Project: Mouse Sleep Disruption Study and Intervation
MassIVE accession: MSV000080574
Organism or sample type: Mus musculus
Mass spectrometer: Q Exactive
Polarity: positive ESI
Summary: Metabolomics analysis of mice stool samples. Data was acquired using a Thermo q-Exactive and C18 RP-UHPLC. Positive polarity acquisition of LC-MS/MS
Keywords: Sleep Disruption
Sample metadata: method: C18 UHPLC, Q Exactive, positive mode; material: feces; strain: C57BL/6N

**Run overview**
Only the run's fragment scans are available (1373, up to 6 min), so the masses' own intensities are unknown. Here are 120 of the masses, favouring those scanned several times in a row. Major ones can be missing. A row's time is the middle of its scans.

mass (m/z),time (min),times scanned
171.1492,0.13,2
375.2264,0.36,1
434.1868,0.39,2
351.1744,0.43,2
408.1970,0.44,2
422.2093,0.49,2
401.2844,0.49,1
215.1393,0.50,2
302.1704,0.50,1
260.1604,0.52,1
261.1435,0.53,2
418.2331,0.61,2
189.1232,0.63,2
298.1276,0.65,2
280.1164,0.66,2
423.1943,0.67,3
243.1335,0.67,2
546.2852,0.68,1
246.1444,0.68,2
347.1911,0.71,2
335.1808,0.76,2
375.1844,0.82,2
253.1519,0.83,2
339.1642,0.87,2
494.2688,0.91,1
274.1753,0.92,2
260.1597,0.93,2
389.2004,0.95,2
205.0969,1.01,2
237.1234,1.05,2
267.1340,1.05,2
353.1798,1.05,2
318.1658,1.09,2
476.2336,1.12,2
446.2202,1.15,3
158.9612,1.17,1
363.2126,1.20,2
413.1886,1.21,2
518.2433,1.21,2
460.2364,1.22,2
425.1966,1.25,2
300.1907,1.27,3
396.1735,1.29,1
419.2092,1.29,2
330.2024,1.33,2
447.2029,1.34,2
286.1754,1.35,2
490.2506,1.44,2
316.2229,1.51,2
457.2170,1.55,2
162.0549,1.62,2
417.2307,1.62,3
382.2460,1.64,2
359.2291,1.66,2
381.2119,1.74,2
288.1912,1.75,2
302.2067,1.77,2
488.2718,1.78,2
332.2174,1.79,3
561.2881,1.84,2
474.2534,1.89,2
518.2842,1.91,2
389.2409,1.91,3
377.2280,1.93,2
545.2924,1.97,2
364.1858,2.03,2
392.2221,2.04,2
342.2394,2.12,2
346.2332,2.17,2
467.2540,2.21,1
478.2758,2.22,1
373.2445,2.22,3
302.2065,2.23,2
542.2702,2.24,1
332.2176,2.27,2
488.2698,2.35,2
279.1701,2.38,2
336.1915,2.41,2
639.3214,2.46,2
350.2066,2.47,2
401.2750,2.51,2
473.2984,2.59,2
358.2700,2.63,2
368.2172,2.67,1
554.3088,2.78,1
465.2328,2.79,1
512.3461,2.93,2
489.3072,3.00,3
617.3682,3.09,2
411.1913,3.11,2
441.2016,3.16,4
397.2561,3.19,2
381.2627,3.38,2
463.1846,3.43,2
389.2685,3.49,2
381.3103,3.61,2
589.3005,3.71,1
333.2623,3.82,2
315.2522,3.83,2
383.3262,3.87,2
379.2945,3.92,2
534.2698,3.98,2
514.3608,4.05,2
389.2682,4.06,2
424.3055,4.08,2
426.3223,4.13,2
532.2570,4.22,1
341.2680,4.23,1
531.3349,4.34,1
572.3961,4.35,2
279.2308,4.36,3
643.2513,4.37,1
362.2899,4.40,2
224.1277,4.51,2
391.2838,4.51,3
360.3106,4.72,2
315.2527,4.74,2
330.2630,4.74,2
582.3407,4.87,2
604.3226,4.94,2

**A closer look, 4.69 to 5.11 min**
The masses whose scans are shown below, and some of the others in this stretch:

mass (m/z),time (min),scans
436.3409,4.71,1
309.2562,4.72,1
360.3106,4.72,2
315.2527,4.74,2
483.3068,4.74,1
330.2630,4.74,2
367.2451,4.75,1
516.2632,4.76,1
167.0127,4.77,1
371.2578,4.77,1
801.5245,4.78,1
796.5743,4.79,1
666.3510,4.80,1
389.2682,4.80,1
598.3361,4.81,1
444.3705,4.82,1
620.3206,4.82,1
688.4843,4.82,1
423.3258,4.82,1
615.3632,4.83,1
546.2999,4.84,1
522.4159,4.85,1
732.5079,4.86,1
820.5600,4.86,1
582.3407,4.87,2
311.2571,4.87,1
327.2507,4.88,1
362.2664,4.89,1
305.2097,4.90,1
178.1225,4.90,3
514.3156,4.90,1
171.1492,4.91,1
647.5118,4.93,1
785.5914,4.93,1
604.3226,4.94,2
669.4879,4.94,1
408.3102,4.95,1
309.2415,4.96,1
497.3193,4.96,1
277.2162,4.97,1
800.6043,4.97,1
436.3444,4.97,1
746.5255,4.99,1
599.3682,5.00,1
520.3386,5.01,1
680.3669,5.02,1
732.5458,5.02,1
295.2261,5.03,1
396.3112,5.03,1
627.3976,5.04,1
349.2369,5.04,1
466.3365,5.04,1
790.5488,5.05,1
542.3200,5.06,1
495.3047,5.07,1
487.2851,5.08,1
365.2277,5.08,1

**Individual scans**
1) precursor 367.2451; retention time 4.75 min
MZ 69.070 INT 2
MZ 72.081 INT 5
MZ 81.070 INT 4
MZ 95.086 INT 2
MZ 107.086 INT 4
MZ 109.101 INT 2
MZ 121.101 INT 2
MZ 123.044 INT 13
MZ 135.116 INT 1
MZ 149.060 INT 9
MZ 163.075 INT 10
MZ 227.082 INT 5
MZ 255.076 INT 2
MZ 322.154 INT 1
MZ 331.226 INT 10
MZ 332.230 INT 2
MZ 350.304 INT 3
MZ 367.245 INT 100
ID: Best ion formula, uncertain: C19H36NaO5+. Another ion of the same compound would help confirm this. Estimated probability 0.85.
Peak formulas, by exact mass:
69.070: C5H9+
81.070: C6H9+
95.086: C7H11+
107.086: C8H11+
109.101: C8H13+
121.101: C9H13+
123.044: C7H7O2+
135.116: C10H15+
149.060: C9H9O2+
163.075: C10H11O2+
367.245: precursor

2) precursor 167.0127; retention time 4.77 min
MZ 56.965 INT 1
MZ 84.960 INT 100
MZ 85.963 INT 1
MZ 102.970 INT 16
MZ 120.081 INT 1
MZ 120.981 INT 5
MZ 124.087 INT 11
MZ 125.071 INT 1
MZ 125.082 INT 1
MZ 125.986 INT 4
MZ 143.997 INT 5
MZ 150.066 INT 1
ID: Likely inorganic or metal-containing ion. Estimated probability 0.80.

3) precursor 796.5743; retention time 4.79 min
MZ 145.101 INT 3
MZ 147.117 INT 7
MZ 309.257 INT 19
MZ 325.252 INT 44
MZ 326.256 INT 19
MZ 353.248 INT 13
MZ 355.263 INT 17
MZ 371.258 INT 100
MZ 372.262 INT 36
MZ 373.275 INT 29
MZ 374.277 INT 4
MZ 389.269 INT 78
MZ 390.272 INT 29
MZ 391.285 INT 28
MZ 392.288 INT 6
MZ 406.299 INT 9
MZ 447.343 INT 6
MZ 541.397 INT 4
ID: Best ion formula, uncertain: C48H78NO8+. Estimated probability 0.61.
Candidates for C48H74O8 [M+NH4]+, with the chance of each:
CC(CCC(=O)O)C1CCC2C3CCC4CC(OC(=O)CCC(C)C5CCC6C7C(O)CC8CC(O)CCC8(C)C7CC(=O)C56C)CCC4(C)C3CC(=O)C12C (in silico), p=0.13
something else, p=0.87
Peak formulas, by exact mass:
147.117: C11H15+
309.257: C23H33+
325.252: C23H33O+
353.248: C24H33O2+
355.263: C24H35O2+
371.258: C24H35O3+
373.275: C24H37O3+
389.269: C24H37O4+
391.285: C24H39O4+

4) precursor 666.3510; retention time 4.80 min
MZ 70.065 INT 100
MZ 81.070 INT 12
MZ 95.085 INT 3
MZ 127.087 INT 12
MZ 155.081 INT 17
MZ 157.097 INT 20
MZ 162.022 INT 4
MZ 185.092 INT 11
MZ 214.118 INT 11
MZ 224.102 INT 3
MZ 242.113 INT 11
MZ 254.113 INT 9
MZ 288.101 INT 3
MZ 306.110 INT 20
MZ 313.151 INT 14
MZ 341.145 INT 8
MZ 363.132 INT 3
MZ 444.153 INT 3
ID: Best ion formula, uncertain: C32H52N5O8S+. Estimated probability 0.51.
Peak formulas, by exact mass:
70.065: C4H8N+
81.070: C6H9+
127.087: C6H11N2O+
155.081: C7H11N2O2+
157.097: C7H13N2O2+
185.092: C8H13N2O3+
214.118: C9H16N3O3+
242.113: C10H16N3O4+
254.113: C11H16N3O4+
313.151: C13H21N4O5+
341.145: C14H21N4O6+

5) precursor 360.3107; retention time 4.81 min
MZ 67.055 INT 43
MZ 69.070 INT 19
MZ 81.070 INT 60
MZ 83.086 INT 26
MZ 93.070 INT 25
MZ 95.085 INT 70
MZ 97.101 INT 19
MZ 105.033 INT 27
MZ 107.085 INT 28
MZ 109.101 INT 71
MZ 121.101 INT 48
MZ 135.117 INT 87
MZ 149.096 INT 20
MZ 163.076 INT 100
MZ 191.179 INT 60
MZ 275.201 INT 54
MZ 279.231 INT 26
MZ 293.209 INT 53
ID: Likely formula C20H38O4 ([M+NH4]+, ion C20H42NO4+). A better scan would help confirm this. Estimated probability 0.74.
Peak formulas, by exact mass:
67.055: C5H7+
69.070: C5H9+
81.070: C6H9+
83.086: C6H11+
93.070: C7H9+
95.085: C7H11+
97.101: C7H13+
105.033: C7H5O+
107.085: C8H11+
109.101: C8H13+
121.101: C9H13+
135.117: C10H15+
149.096: C10H13O+
191.179: C14H23+
279.231: C18H31O2+

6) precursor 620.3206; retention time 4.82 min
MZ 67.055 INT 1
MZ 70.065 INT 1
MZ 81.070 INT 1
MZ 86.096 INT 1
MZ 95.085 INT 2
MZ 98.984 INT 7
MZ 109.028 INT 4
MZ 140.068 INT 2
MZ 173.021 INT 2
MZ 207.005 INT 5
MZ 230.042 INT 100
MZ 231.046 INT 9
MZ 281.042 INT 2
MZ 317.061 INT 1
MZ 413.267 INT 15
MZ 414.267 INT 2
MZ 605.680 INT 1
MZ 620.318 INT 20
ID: Candidate ion formulas, none certain: C34H47NNaO8+, score 0.09. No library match.

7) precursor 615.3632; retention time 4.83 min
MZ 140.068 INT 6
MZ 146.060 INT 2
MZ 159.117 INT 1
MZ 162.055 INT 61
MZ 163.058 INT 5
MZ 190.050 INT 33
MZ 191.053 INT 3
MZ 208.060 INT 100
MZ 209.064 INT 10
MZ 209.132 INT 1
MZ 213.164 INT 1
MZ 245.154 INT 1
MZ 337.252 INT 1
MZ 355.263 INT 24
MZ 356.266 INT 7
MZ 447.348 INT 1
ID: Best ion formula, uncertain: C34H51N2O8+. Estimated probability 0.65.
Peak formulas, by exact mass:
162.055: C9H8NO2+
190.050: C10H8NO3+
208.060: C10H10NO4+
355.263: C24H35O2+

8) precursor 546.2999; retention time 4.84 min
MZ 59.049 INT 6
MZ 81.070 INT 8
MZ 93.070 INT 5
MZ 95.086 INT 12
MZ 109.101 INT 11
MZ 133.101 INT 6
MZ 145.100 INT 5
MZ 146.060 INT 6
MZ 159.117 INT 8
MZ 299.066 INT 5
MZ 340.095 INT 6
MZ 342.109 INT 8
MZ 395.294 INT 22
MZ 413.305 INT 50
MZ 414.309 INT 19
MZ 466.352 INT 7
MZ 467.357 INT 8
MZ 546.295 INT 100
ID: Small ions: 159.117 C12H15+, 145.100 C11H13+, 133.101 C10H13+, 109.101 C8H13+, 95.086 C7H11+, 93.070 C7H9+, 81.070 C6H9+, 59.049 C3H7O+. No confident formula. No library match.

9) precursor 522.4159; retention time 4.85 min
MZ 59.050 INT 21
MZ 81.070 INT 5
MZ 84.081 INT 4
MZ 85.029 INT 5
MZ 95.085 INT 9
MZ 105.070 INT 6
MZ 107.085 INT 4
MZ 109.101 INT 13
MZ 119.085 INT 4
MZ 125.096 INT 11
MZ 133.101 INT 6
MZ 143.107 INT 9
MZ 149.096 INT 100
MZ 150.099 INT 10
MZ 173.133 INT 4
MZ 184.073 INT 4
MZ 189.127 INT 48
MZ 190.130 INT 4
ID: Candidate ion formulas, none certain: C31H56NO5+, score 0.67. If C31H56NO5+: assigned product ions: 189.127 C13H17O+, 149.096 C10H13O+, 143.107 C8H15O2+, 133.101 C10H13+, 125.096 C8H13O+, 119.085 C9H11+, 109.101 C8H13+, 105.070 C8H9+, 95.085 C7H11+, 85.029 C4H5O2+, 81.070 C6H9+, 59.050 C3H7O+. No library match.

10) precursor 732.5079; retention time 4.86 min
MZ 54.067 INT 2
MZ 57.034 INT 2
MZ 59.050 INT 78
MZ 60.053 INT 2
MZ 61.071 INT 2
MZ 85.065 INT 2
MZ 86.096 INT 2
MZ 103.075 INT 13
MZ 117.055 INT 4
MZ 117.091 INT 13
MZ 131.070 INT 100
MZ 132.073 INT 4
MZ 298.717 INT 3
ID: Small ions: 59.050 C3H7O+. Candidate ion formulas, none certain: C35H74NO14+, score 0.32. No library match.

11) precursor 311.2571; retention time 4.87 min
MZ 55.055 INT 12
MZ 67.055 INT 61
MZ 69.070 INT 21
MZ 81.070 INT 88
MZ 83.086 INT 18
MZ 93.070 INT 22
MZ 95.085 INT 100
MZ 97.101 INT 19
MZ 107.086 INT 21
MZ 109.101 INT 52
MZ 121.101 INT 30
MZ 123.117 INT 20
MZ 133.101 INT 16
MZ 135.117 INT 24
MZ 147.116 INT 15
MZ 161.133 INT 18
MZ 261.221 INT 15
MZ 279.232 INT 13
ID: Ion formula C19H35O3+; adduct and structure open. Estimated probability 1.00. Class: Fatty Acyls.
Peak formulas, by exact mass:
55.055: C4H7+
67.055: C5H7+
69.070: C5H9+
81.070: C6H9+
83.086: C6H11+
93.070: C7H9+
95.085: C7H11+
97.101: C7H13+
107.086: C8H11+
109.101: C8H13+
121.101: C9H13+
123.117: C9H15+
133.101: C10H13+
135.117: C10H15+
147.116: C11H15+
161.133: C12H17+
261.221: C18H29O+
279.232: C18H31O2+

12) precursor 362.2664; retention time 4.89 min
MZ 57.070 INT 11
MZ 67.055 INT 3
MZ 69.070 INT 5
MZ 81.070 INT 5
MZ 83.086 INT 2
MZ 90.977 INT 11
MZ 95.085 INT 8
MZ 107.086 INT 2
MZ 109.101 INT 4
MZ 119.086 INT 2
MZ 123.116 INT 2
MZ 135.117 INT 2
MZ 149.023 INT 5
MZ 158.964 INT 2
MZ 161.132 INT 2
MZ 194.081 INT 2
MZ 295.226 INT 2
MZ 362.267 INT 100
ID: Likely formula C20H37NO3 ([M+Na]+, ion C20H37NNaO3+). Estimated probability 0.71.
Peak formulas, by exact mass:
57.070: C4H9+
67.055: C5H7+
69.070: C5H9+
81.070: C6H9+
83.086: C6H11+
95.085: C7H11+
107.086: C8H11+
109.101: C8H13+
119.086: C9H11+
123.116: C9H15+
135.117: C10H15+
161.132: C12H17+
295.226: C18H31O3+
362.267: precursor

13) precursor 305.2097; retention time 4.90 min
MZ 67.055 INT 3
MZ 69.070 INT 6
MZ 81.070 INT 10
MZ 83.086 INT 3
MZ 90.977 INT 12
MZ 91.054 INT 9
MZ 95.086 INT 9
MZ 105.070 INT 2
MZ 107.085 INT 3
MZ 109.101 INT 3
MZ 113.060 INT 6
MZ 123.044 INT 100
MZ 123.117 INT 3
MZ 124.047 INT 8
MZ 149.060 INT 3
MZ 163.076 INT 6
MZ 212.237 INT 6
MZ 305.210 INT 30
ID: Ion formula C19H29O3+; adduct and structure open. Estimated probability 0.95.
Peak formulas, by exact mass:
69.070: C5H9+
81.070: C6H9+
91.054: C7H7+
95.086: C7H11+
113.060: C6H9O2+
123.044: C7H7O2+
163.076: C10H11O2+
305.210: precursor

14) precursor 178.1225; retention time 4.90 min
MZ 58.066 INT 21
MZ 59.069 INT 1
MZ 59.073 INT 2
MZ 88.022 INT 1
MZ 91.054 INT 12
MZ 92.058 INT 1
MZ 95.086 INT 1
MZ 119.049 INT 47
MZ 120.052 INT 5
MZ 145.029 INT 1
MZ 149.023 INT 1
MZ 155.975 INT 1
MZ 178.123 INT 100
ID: Ion formula C11H16NO+; adduct and structure open. Estimated probability 1.00. Class: Benzene and substituted derivatives.
Candidates for C11H16NO [M]+, with the chance of each:
(3-formylphenyl)methyl-trimethylazanium, C[N+](C)(C)Cc1cccc(C=O)c1, p=0.34
(2-formylphenyl)methyl-trimethylazanium, C[N+](C)(C)Cc1ccccc1C=O, p=0.27
trimethyl(phenacyl)azanium, C[N+](C)(C)CC(=O)c1ccccc1, p=0.16
(4-formylphenyl)methyl-trimethylazanium, C[N+](C)(C)Cc1ccc(C=O)cc1, p=0.04
something else, p=0.19
Peak formulas, by exact mass:
58.066: C3H8N+
91.054: C7H7+
119.049: C8H7O+
178.123: precursor

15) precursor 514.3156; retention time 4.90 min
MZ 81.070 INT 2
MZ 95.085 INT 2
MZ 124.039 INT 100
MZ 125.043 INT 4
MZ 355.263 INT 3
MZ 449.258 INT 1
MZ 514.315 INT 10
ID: [M+H]+ of C30H43NO6; a weak lead is CC(CCC(=O)O)C1CCC2C3C(O)CC4CC(OC(=O)c5ccncc5)CCC4(C)C3CC(O)C12C or something close to it. Estimated probability 0.51.
Candidates for C30H43NO6 [M+H]+, with the chance of each:
CC(CCC(=O)O)C1CCC2C3C(O)CC4CC(OC(=O)c5ccncc5)CCC4(C)C3CC(O)C12C, p=0.40
CC(CCC(=O)O)C1CCC2C3C(O)CC4CC(OC(=O)c5cccnc5)CCC4(C)C3CC(O)C12C (in silico), p=0.06
something else, p=0.54
Peak formulas, by exact mass:
124.039: C6H6NO2+
514.315: precursor

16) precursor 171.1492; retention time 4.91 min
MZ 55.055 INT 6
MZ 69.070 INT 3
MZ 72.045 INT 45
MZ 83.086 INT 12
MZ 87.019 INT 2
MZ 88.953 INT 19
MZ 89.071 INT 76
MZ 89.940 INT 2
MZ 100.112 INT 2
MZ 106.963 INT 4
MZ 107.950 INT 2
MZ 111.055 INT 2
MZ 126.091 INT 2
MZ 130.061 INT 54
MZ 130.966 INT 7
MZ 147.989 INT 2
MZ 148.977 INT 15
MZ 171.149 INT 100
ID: [M+H]+ of C9H18N2O, probably 3-Cyclohexyl-1,1-dimethylurea, CN(C)C(=O)NC1CCCCC1. Estimated probability 0.74.
Candidates for C9H18N2O [M+H]+, with the chance of each:
3-Cyclohexyl-1,1-dimethylurea, CN(C)C(=O)NC1CCCCC1, p=0.74
something else, p=0.26
Peak formulas, by exact mass:
55.055: C4H7+
69.070: C5H9+
72.045: C3H6NO+
83.086: C6H11+ (*C1CCCCC1)
89.071: C3H9N2O+
171.149: precursor

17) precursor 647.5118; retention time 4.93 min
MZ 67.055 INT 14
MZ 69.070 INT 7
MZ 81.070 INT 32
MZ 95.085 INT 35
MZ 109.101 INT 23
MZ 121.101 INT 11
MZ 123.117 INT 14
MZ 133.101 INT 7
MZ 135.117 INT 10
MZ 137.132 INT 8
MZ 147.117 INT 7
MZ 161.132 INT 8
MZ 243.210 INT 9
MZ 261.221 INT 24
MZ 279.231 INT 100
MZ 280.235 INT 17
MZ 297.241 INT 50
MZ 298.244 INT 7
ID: Best ion formula, uncertain: C36H71O9+. Another ion of the same compound would help confirm this. Estimated probability 0.54.
Peak formulas, by exact mass:
67.055: C5H7+
69.070: C5H9+
81.070: C6H9+
95.085: C7H11+
109.101: C8H13+
121.101: C9H13+
123.117: C9H15+
133.101: C10H13+
135.117: C10H15+
137.132: C10H17+
147.117: C11H15+
161.132: C12H17+
243.210: C18H27+
261.221: C18H29O+
279.231: C18H31O2+
297.241: C18H33O3+

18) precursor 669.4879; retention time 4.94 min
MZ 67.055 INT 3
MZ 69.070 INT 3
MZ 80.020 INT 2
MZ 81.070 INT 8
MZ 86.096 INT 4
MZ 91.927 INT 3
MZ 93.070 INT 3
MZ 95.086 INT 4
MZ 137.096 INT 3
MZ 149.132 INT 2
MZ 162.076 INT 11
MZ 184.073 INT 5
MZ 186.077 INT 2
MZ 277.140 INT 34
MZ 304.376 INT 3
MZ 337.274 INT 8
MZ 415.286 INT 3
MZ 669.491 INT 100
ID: Small ions: 149.132 C11H17+, 95.086 C7H11+, 93.070 C7H9+, 86.096 C5H12N+, 81.070 C6H9+, 69.070 C5H9+, 67.055 C5H7+. No confident formula. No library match.

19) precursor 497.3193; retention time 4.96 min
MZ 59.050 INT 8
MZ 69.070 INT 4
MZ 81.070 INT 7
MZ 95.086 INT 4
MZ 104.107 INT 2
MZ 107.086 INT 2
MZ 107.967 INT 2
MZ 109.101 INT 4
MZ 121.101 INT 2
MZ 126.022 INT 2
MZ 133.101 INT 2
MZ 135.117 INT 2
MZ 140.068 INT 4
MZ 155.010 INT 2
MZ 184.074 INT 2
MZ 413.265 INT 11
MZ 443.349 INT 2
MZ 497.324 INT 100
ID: Best ion formula, uncertain: C29H46NaO5+. A better scan would help confirm this. Estimated probability 0.66.
Peak formulas, by exact mass:
59.050: C3H7O+
69.070: C5H9+
81.070: C6H9+
95.086: C7H11+
107.086: C8H11+
109.101: C8H13+
121.101: C9H13+
133.101: C10H13+
135.117: C10H15+
413.265: C24H38NaO4+
497.324: precursor

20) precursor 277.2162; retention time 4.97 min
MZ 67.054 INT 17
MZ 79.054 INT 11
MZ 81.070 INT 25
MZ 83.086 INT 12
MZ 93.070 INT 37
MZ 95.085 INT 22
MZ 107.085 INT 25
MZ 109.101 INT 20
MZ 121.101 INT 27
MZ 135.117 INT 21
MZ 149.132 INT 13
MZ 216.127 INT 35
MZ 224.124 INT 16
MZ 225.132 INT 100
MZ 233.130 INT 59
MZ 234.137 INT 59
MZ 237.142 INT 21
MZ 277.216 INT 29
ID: Ion formula C18H29O2+; adduct and structure open. Some main peaks are unassigned, so the spectrum may be mixed.

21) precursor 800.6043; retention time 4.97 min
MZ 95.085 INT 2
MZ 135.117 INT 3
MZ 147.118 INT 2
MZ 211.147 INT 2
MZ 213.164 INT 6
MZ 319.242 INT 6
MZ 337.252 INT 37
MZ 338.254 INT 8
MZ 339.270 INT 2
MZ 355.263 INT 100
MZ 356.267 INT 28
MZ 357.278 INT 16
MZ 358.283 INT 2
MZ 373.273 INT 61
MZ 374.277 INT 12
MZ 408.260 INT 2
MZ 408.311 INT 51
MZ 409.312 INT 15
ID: Best ion formula, uncertain: C48H82NO8+. Another ion of the same compound would help confirm this. Estimated probability 0.67.
Peak formulas, by exact mass:
213.164: C16H21+
319.242: C24H31+
337.252: C24H33O+
355.263: C24H35O2+
357.278: C24H37O2+
373.273: C24H37O3+
408.311: C24H42NO4+

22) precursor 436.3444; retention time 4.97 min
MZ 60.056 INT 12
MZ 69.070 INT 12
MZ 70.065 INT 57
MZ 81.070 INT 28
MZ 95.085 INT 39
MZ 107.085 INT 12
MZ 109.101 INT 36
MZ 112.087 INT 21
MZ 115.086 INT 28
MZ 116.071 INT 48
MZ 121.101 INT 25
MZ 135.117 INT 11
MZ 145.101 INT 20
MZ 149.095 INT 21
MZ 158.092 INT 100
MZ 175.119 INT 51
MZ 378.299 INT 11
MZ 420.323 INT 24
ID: Best ion formula, uncertain: C26H46NO4+. A better scan would help confirm this. Estimated probability 0.83.
Peak formulas, by exact mass:
69.070: C5H9+
81.070: C6H9+
95.085: C7H11+
107.085: C8H11+
109.101: C8H13+
121.101: C9H13+
135.117: C10H15+
145.101: C11H13+
149.095: C10H13O+
378.299: C23H40NO3+
420.323: C26H44O4+•

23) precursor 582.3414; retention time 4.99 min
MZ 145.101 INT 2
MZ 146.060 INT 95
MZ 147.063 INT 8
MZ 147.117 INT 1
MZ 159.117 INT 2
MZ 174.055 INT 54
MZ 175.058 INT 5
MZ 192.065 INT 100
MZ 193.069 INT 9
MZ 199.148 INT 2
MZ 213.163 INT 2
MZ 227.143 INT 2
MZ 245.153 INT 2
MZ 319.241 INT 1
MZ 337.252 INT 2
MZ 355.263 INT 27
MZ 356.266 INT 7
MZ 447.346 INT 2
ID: Likely formula C34H47NO7 ([M+H]+, ion C34H48NO7+). Estimated probability 0.96. Class: Steroids and steroid derivatives.
Candidates for C34H47NO7 [M+H]+, with the chance of each:
CC(CCC(=O)O)C1CCC2C3C(O)CC4CC(OC(=O)CC5C(=O)Nc6ccccc65)CCC4(C)C3CC(O)C12C (in silico), p=0.17
something else, p=0.83
Peak formulas, by exact mass:
146.060: C9H8NO+
174.055: C10H8NO2+
192.065: C10H10NO3+
355.263: C24H35O2+

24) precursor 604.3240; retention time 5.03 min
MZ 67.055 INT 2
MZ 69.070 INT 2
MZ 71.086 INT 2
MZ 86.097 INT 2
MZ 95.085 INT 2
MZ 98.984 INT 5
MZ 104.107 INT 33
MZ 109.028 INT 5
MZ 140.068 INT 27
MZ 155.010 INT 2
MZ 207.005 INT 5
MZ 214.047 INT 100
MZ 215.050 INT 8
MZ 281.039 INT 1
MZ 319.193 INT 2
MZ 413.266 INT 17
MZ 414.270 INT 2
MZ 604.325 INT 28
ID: Elutes with scan 23, and the two masses fit one molecule, C34H47NO7, as [M+H]+ there and [M+Na]+ here. So this ion is probably C34H47NNaO7+.
Candidates for C34H47NO7 [M+Na]+, with the chance of each:
CC(CCC(=O)O)C1CCC2C3C(O)CC4CC(OC(=O)CC5C(=O)Nc6ccccc65)CCC4(C)C3CC(O)C12C (in silico), p=0.12
something else, p=0.88
Peak formulas, by exact mass:
104.107: C5H14NO+
109.028: C6H5O2+
140.068: C5H11NNaO2+
214.047: C10H9NNaO3+
413.266: C24H38NaO4+
604.325: precursor

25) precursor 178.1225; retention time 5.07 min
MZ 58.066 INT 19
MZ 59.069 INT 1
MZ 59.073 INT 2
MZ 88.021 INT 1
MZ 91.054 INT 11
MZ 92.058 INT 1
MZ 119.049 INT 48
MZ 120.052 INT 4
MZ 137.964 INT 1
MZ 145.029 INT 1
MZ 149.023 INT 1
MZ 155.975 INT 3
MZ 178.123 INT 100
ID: Ion formula C11H16NO+; adduct and structure open. Estimated probability 1.00. Class: Benzene and substituted derivatives.
Candidates for C11H16NO [M]+, with the chance of each:
(3-formylphenyl)methyl-trimethylazanium, C[N+](C)(C)Cc1cccc(C=O)c1, p=0.34
(2-formylphenyl)methyl-trimethylazanium, C[N+](C)(C)Cc1ccccc1C=O, p=0.27
trimethyl(phenacyl)azanium, C[N+](C)(C)CC(=O)c1ccccc1, p=0.16
(4-formylphenyl)methyl-trimethylazanium, C[N+](C)(C)Cc1ccc(C=O)cc1, p=0.04
something else, p=0.19
Peak formulas, by exact mass:
58.066: C3H8N+
91.054: C7H7+
119.049: C8H7O+
178.123: precursor

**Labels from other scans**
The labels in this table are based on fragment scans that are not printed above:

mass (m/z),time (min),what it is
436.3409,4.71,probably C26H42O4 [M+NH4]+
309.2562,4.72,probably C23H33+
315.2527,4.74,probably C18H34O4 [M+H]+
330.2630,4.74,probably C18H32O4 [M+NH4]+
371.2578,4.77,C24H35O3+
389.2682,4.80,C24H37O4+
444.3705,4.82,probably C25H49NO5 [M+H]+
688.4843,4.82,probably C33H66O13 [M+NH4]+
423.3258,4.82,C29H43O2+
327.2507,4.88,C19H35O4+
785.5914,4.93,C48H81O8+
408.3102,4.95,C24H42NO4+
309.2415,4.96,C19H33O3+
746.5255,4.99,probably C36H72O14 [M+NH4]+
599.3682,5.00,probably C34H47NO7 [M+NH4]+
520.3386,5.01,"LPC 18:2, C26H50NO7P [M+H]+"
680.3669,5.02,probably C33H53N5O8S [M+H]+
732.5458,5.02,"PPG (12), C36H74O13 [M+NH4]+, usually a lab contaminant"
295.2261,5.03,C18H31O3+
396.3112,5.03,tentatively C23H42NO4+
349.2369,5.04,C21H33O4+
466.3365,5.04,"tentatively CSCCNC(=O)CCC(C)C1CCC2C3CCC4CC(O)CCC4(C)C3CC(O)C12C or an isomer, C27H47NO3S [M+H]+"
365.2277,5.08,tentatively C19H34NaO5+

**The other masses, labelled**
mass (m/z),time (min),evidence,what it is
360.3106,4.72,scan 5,probably C20H38O4 [M+NH4]+
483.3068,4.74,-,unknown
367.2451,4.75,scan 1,tentatively C19H36NaO5+
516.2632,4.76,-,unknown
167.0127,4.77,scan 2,probably an inorganic or metal-containing ion
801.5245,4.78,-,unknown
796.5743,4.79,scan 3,tentatively C48H78NO8+
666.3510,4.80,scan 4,tentatively C32H52N5O8S+
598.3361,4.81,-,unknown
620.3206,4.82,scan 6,unknown
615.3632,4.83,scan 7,tentatively C34H51N2O8+
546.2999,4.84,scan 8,unknown
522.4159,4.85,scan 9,unknown
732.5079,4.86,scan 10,unknown
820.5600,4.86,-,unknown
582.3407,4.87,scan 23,probably C34H47NO7 [M+H]+
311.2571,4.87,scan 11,C19H35O3+
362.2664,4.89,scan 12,probably C20H37NO3 [M+Na]+
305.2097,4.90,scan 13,C19H29O3+
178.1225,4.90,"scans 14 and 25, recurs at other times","C11H16NO+ (perhaps background, or a peak's tail)"
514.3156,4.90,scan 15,"tentatively CC(CCC(=O)O)C1CCC2C3C(O)CC4CC(OC(=O)c5ccncc5)CCC4(C)C3CC(O)C12C or an isomer, C30H43NO6 [M+H]+"
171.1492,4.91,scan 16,"likely 3-Cyclohexyl-1,1-dimethylurea, C9H18N2O [M+H]+"
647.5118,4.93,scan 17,tentatively C36H71O9+
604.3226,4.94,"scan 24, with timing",probably [M+Na]+ of the molecule that gives 582.3407 (C34H47NO7)
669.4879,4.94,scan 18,unknown
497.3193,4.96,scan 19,tentatively C29H46NaO5+
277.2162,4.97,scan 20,probably C18H29O2+ (the spectrum may be mixed)
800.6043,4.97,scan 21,tentatively C48H82NO8+
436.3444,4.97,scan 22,tentatively C26H46NO4+
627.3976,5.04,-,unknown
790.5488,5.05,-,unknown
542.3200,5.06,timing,probably [M+Na]+ of the molecule that gives 520.3386 (LPC 18:2)
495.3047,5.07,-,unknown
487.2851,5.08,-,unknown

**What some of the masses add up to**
- At 4.87 min, 2 masses probably come from one molecule, C34H47NO7: 582.3407 [M+H]+ and 604.3226 [M+Na]+.
- At 5.01 min, 2 masses probably come from one molecule, LPC 18:2 (C26H50NO7P): 520.3386 [M+H]+ and 542.3200 [M+Na]+.